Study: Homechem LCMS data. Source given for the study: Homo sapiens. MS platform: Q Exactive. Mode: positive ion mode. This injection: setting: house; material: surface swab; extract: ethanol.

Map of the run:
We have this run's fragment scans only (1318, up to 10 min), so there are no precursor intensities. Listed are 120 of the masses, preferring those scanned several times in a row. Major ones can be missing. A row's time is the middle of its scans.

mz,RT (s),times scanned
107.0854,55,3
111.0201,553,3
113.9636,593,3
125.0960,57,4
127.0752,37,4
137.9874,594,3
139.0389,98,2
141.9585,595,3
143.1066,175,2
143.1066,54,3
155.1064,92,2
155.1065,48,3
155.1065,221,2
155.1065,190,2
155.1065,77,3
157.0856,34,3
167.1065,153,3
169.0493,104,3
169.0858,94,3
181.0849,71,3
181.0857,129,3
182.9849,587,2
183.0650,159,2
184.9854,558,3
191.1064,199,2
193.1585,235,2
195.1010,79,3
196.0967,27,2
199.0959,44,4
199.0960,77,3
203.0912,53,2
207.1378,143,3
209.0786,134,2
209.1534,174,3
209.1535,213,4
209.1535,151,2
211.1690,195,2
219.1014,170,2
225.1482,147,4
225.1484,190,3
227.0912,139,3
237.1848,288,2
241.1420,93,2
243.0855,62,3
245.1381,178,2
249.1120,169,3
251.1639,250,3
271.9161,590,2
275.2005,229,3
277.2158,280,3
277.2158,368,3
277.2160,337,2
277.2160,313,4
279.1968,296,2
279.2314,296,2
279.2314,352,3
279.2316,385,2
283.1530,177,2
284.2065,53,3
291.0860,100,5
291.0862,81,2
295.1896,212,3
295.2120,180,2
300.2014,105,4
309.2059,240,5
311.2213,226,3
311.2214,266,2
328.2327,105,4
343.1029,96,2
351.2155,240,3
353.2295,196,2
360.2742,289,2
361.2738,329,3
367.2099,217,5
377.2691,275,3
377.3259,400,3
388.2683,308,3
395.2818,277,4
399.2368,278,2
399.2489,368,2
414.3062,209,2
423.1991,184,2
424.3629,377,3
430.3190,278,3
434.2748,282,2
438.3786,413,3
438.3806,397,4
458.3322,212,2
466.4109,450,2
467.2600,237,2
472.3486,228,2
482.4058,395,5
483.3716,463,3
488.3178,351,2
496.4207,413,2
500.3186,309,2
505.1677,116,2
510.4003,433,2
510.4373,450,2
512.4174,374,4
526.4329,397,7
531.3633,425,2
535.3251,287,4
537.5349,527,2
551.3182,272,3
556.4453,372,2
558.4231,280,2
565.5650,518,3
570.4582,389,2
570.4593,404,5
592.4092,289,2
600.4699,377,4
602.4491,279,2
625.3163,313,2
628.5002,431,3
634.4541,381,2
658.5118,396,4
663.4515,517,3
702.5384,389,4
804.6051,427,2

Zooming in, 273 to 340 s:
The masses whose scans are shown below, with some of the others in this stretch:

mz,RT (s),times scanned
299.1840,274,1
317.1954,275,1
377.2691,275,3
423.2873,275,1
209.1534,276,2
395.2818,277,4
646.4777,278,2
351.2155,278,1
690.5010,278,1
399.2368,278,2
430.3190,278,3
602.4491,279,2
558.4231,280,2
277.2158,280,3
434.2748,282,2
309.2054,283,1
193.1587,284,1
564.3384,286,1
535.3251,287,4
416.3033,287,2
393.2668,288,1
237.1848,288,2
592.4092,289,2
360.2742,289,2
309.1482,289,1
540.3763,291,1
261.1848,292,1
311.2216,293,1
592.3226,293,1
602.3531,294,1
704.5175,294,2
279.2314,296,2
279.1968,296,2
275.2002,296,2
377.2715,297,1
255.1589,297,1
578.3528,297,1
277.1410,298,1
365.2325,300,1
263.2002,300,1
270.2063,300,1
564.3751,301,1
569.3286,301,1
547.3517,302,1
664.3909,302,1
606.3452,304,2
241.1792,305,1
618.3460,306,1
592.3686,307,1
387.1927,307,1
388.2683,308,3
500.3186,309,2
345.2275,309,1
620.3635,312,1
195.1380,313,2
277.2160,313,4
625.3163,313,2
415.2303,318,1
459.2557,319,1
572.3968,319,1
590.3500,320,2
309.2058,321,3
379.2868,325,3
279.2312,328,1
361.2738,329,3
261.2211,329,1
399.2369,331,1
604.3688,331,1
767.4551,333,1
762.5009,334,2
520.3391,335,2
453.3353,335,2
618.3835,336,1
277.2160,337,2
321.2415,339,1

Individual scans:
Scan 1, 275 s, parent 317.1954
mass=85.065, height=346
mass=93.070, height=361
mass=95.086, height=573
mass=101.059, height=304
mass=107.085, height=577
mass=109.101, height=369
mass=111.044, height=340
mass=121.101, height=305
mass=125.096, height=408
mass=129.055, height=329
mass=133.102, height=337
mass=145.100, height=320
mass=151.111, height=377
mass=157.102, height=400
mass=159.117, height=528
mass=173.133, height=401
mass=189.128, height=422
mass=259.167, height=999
Tentative composition C16H29O6+. This scan alone may not settle the call.

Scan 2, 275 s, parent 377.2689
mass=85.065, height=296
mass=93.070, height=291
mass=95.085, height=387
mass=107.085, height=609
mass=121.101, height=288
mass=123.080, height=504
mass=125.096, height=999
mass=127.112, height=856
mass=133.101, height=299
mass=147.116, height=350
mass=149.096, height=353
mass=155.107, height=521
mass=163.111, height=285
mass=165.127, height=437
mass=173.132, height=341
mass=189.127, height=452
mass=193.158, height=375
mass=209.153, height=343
Level 4: C23H37O4+.

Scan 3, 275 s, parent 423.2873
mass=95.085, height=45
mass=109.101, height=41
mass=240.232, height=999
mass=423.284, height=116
Tentative composition C20H43N2O5S+. This scan alone may not settle the call.
Ranked candidates for C20H42N2O5S [M+H]+:
- CCCCCCCCCCCC(=O)NCCC[N+](C)(C)CC(O)CS(=O)(=O)[O-], p=0.24
- CCCCCCCCCCCC(=O)NCCC[N+](C)(C)CC([O-])CS(=O)(=O)O, p=0.03
- something else, p=0.73

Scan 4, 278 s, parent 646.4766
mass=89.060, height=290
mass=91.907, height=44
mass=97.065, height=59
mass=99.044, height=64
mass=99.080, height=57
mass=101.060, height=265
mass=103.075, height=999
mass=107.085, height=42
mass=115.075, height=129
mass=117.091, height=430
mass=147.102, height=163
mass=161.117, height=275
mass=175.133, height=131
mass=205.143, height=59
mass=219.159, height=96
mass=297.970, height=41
Peaks explained: 161.117 C8H17O3+, 147.102 C7H15O3+, 117.091 C6H13O2+, 103.075 C5H11O2+, 101.060 C5H9O2+, 89.060 C4H9O2+. C31H68NO12+; most likely C31H64O12 as [M+NH4]+. No structure assigned.

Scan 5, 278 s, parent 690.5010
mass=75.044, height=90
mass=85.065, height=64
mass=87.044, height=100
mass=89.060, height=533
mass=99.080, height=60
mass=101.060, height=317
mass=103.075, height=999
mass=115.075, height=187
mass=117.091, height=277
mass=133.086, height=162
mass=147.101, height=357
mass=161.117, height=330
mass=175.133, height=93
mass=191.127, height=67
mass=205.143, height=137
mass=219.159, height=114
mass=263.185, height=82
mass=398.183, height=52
Assigned ions: 161.117 C8H17O3+, 147.101 C7H15O3+, 103.075 C5H11O2+, 89.060 C4H9O2+. C33H72NO13+; most likely C33H68O13 as [M+NH4]+. No structure assigned.

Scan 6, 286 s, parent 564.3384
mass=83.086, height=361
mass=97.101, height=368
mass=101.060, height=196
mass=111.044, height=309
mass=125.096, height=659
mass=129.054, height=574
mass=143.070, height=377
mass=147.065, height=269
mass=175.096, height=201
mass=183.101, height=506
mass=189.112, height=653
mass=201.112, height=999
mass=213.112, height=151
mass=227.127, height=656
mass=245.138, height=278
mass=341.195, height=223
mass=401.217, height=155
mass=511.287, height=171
C27H50NO11+; most likely C27H46O11 as [M+NH4]+. No structure assigned.

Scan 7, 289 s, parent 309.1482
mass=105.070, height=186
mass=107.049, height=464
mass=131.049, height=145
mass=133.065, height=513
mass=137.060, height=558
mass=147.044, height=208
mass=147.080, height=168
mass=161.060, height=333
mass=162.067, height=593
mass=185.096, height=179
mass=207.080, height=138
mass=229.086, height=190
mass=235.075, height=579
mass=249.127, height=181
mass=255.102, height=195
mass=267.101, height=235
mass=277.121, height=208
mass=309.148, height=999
Ion formula C20H21O3+; adduct and structure open.

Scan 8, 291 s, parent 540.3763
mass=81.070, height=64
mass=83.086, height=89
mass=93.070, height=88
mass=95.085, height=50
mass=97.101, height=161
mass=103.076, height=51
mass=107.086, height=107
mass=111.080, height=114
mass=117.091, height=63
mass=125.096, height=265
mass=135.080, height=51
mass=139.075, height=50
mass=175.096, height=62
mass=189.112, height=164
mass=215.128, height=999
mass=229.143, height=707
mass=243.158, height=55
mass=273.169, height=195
Fragments with one fitting formula: 125.096 C8H13O+, 111.080 C7H11O+, 107.086 C8H11+, 97.101 C7H13+, 83.086 C6H11+. No formula scored well. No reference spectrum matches.

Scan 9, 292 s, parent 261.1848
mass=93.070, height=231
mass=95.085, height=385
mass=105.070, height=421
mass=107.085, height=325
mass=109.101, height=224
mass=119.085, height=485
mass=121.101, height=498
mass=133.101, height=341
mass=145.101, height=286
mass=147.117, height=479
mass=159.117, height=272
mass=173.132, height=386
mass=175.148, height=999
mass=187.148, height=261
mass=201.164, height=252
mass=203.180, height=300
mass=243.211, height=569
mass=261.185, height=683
Assigned ions: 175.148 C13H19+, 121.101 C9H13+, 119.085 C9H11+. Ion formula C17H25O2+; adduct and structure open.

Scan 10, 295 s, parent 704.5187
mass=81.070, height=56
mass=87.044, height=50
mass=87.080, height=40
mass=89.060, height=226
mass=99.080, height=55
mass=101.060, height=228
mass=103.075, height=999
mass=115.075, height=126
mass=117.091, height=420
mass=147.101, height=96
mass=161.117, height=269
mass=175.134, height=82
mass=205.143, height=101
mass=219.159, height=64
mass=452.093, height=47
Fragment formulas: 161.117 C8H17O3+, 117.091 C6H13O2+, 103.075 C5H11O2+. C34H74NO13+; most likely C34H70O13 as [M+NH4]+. No structure assigned. Likely class: Organooxygen compounds.

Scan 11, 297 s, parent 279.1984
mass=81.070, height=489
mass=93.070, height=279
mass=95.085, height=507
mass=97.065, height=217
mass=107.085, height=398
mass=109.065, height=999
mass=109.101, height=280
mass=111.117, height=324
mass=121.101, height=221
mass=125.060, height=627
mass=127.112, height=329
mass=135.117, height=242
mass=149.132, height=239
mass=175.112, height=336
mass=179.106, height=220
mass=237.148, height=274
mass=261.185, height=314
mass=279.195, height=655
Candidate ion formulas, none certain: C14H31O3S+ 0.21. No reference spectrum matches.

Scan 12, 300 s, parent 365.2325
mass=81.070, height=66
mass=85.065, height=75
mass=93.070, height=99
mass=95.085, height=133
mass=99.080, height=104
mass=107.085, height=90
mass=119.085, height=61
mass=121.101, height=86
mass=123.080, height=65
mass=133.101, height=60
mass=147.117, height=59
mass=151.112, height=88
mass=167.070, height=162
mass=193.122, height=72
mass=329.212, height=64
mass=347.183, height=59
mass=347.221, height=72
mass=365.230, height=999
Tentative composition C21H33O5+.

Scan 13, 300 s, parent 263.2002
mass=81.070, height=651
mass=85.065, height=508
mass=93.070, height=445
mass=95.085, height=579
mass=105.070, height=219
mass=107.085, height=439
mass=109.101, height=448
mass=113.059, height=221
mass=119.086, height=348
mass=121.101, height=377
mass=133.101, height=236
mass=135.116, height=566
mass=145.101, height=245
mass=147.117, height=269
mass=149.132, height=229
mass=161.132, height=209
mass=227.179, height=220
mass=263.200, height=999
Ion formula C17H27O2+; adduct and structure open.

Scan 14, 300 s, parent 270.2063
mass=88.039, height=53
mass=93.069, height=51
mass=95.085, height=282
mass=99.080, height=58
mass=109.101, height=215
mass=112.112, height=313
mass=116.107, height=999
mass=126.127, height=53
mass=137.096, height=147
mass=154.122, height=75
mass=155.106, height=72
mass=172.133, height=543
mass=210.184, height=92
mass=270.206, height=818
Ion formula C15H28NO3+; adduct and structure open. Likely class: Fatty Acyls.

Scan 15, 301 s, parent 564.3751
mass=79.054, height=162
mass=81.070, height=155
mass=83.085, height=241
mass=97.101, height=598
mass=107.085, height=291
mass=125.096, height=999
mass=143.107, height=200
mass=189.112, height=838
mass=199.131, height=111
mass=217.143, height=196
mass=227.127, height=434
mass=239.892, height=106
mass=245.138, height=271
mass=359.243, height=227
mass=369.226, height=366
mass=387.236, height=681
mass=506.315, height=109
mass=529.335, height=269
Assigned ions: 387.236 C20H35O7+, 227.127 C12H19O4+, 189.112 C9H17O4+, 125.096 C8H13O+, 107.085 C8H11+, 97.101 C7H13+. C28H54NO10+; most likely C28H50O10 as [M+NH4]+. No structure assigned.

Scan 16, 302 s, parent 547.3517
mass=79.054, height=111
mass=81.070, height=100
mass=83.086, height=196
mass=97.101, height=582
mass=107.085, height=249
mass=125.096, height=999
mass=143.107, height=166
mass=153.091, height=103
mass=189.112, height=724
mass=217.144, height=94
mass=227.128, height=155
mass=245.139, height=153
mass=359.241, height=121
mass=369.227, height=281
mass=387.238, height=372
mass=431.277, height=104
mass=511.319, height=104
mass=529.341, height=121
Mass differences fit H2O to 529.341. Fragments with one fitting formula: 143.107 C8H15O2+, 125.096 C8H13O+, 107.085 C8H11+, 97.101 C7H13+, 83.086 C6H11+. Candidate ion formulas, none certain: C27H52N2O7P+ 0.22. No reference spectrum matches.

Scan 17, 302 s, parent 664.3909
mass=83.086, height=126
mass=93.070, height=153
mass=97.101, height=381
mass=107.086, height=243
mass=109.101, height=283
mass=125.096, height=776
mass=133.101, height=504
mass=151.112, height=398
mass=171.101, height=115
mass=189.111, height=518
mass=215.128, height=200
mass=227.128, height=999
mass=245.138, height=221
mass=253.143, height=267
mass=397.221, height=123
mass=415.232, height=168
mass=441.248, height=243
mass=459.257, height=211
C32H58NO13+; most likely C32H54O13 as [M+NH4]+. No structure assigned.

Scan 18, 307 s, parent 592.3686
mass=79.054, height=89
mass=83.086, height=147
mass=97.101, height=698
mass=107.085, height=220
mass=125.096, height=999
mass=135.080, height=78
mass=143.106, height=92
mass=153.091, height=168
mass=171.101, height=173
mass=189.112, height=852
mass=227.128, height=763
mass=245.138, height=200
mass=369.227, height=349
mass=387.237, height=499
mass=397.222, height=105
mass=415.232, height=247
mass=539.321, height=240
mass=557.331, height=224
C29H54NO11+; most likely C29H50O11 as [M+NH4]+. No structure assigned.

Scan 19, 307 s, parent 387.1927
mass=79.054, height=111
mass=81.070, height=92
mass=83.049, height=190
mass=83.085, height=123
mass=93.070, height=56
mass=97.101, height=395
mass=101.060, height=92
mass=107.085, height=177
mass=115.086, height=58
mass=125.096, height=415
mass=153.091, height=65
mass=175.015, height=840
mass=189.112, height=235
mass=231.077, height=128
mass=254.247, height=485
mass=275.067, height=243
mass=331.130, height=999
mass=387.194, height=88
Mass differences fit C4H8 to 331.130. Assigned product ions: 189.112 C9H17O4+, 125.096 C8H13O+, 107.085 C8H11+, 97.101 C7H13+, 83.085 C6H11+, 83.049 C5H7O+. Tentative composition C21H27N2O5+.

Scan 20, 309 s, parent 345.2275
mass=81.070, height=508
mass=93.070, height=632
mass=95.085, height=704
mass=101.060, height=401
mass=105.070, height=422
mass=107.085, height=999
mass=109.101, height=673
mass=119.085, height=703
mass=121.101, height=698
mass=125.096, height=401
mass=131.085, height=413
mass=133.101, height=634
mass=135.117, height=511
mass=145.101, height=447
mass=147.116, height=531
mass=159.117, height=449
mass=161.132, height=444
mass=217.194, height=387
Tentative composition C18H33O6+. This ion alone may not settle the call.

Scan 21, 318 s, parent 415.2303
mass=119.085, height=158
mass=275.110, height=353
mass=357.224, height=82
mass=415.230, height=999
[M+Na]+ of C19H36O8; best candidate, uncertain: CCCCCCCCC(=O)OCCOCCOCCOCCOCC(=O)O.
Ranked candidates for C19H36O8 [M+Na]+:
- CCCCCCCCC(=O)OCCOCCOCCOCCOCC(=O)O, p=0.61
- something else, p=0.39

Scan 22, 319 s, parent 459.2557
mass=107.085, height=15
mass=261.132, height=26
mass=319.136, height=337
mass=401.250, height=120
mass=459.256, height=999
Likely CCCCCCCCC(=O)OCCOCCOCCOCCOCCOCC(=O)O (C21H40O9, [M+Na]+). Likely class: Carboxylic acids and derivatives.
Ranked candidates for C21H40O9 [M+Na]+:
- CCCCCCCCC(=O)OCCOCCOCCOCCOCCOCC(=O)O, p=0.74
- something else, p=0.26

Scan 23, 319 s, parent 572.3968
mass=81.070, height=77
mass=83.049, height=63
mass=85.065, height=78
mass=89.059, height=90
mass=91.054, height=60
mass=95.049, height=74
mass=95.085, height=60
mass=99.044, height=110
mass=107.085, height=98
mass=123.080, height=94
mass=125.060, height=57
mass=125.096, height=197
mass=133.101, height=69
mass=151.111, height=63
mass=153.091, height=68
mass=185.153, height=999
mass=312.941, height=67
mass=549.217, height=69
Fragments with one fitting formula: 125.096 C8H13O+, 123.080 C8H11O+, 107.085 C8H11+, 99.044 C5H7O2+, 89.059 C4H9O2+. Candidate ion formulas, none certain: C31H58NO6S+ 0.11. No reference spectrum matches.

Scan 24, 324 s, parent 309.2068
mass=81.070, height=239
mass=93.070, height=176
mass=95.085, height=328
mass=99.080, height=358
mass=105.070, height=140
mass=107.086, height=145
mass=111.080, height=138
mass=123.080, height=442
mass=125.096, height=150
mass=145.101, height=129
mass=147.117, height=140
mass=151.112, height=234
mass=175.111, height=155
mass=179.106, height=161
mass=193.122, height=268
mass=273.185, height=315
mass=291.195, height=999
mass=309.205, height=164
Mass differences fit H2O to 291.195, 2 H2O to 273.185. Tentatively the lipid FA 18:4;O2 (C18H28O4, [M+H]+).

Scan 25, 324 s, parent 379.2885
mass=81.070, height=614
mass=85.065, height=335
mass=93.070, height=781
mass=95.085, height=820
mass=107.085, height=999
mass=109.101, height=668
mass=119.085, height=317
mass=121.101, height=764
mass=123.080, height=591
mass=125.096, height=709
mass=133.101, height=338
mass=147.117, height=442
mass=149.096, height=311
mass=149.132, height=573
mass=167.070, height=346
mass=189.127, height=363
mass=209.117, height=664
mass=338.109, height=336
Fragments with one fitting formula: 125.096 C8H13O+, 121.101 C9H13+, 107.085 C8H11+, 95.085 C7H11+, 93.070 C7H9+. Candidate ion formulas, none certain: C20H43O4S+ 0.49. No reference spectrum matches.

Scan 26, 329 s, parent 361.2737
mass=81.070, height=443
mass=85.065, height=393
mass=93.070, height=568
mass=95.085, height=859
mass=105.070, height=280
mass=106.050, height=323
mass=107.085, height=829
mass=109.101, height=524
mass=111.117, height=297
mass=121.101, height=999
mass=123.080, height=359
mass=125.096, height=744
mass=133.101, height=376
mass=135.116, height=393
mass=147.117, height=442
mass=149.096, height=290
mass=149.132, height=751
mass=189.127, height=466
Assigned ions: 149.132 C11H17+, 125.096 C8H13O+, 121.101 C9H13+, 107.085 C8H11+, 95.085 C7H11+, 93.070 C7H9+. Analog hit: FA 18:4 ethyl ester | [M+H]+ | delta +56.0262 | +C3H4O. So [M+H]+ of C23H36O3. Treat the relationship as a lead only.

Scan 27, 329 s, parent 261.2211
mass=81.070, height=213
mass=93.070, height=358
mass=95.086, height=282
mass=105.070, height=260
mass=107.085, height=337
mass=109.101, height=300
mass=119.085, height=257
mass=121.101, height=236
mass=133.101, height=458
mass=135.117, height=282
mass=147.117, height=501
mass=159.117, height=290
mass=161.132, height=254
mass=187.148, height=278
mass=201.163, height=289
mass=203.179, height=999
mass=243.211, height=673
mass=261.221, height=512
Fragments: 243.211 C18H27+, 203.179 C15H23+, 147.117 C11H15+, 133.101 C10H13+, 107.085 C8H11+, 93.070 C7H9+. Ion formula C18H29O+; adduct and structure open.

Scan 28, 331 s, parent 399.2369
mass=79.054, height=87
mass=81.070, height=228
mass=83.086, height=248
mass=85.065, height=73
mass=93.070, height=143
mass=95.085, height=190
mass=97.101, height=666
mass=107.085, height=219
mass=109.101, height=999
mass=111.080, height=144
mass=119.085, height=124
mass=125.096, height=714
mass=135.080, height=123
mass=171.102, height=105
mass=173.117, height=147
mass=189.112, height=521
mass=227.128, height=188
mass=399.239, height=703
Peaks explained: 189.112 C9H17O4+, 125.096 C8H13O+, 109.101 C8H13+, 97.101 C7H13+. Ion formula C21H35O7+; adduct and structure open. Possibly formed in the source.

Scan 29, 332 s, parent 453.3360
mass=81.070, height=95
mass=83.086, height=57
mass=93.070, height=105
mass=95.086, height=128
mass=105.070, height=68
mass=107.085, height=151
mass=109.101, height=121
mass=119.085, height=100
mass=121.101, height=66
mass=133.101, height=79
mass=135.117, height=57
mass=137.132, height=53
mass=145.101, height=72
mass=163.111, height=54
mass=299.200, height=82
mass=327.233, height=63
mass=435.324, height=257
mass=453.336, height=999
Peaks explained: 435.324 C30H43O2+, 119.085 C9H11+, 109.101 C8H13+, 107.085 C8H11+, 95.086 C7H11+, 93.070 C7H9+. Ion formula C30H45O3+; adduct and structure open.

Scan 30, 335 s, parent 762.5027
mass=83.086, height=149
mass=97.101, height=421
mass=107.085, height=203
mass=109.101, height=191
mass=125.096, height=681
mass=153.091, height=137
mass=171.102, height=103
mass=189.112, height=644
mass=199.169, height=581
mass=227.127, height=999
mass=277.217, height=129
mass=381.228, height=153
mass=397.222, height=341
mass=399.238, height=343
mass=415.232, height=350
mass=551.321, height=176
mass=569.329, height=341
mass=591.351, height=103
C39H72NO13+; most likely C39H68O13 as [M+NH4]+. No structure assigned.

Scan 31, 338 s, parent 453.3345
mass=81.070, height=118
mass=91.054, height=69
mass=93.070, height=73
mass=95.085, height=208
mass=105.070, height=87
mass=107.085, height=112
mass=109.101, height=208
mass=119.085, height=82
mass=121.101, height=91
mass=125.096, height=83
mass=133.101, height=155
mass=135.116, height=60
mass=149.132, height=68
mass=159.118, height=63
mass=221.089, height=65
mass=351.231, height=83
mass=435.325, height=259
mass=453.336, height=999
Ion formula C30H45O3+; adduct and structure open. This scan alone may not settle the call.

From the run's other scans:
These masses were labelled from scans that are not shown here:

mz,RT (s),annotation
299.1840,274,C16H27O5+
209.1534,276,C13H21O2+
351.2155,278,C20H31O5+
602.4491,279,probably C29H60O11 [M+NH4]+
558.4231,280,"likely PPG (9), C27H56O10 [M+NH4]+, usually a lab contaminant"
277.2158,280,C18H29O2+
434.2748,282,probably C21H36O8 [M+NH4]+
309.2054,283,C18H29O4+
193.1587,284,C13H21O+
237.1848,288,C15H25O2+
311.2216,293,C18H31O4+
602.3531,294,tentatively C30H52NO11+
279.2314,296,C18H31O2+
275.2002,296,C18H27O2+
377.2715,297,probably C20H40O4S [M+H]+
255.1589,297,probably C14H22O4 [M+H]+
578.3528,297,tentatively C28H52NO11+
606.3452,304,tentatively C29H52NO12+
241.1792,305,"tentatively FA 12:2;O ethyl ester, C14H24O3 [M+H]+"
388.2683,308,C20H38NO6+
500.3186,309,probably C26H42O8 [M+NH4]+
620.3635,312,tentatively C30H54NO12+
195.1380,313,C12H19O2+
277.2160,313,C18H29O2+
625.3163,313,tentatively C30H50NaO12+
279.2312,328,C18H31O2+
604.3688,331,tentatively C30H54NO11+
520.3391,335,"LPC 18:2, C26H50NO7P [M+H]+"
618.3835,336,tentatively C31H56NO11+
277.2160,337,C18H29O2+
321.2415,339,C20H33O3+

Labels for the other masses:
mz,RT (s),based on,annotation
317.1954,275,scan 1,tentatively C16H29O6+
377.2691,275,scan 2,C23H37O4+
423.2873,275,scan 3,tentatively C20H43N2O5S+
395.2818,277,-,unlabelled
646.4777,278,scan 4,probably C31H64O12 [M+NH4]+
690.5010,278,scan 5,probably C33H68O13 [M+NH4]+
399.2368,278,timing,probably [M+H-H2O]+ of the molecule that gives 434.2748 (C21H36O8)
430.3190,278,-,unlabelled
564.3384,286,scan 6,probably C27H46O11 [M+NH4]+
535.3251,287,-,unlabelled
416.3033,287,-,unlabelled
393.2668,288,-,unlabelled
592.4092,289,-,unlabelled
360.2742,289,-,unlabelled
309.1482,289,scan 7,C20H21O3+
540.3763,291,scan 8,unlabelled
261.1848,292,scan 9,C17H25O2+
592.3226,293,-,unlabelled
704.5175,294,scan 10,probably C34H70O13 [M+NH4]+
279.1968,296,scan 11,unlabelled
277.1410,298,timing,probably [M+Na]+ of the molecule that gives 255.1589 (C14H22O4)
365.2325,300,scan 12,tentatively C21H33O5+
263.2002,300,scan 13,C17H27O2+
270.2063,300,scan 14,C15H28NO3+
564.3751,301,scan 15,probably C28H50O10 [M+NH4]+
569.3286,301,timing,probably [M+Na]+ of the molecule that gives 564.3751 (C28H50O10)
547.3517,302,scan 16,unlabelled
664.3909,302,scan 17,probably C32H54O13 [M+NH4]+
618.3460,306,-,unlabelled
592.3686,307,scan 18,probably C29H50O11 [M+NH4]+
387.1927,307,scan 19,tentatively C21H27N2O5+
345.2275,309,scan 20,tentatively C18H33O6+
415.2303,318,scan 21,"tentatively CCCCCCCCC(=O)OCCOCCOCCOCCOCC(=O)O, C19H36O8 [M+Na]+, usually a lab contaminant"
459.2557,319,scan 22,"likely CCCCCCCCC(=O)OCCOCCOCCOCCOCCOCC(=O)O, C21H40O9 [M+Na]+, usually a lab contaminant"
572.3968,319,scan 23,unlabelled
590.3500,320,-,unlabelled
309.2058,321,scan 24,"tentatively FA 18:4;O2, C18H28O4 [M+H]+"
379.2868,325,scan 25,unlabelled
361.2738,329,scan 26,probably C23H36O3 [M+H]+
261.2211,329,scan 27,C18H29O+
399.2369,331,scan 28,C21H35O7+
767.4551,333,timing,probably [M+Na]+ of the molecule that gives 762.5009 (C39H68O13)
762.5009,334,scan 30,probably C39H68O13 [M+NH4]+
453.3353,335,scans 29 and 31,C30H45O3+

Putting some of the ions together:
- At 282 s, 2 masses probably come from one molecule, C21H36O8: 434.2748 [M+NH4]+ and 399.2368 [M+H-H2O]+.
- At 297 s, 2 masses probably come from one molecule, C14H22O4: 255.1589 [M+H]+ and 277.1410 [M+Na]+.
- At 301 s, 2 masses probably come from one molecule, C28H50O10: 564.3751 [M+NH4]+ and 569.3286 [M+Na]+.
- At 334 s, 2 masses probably come from one molecule, C39H68O13: 762.5009 [M+NH4]+ and 767.4551 [M+Na]+.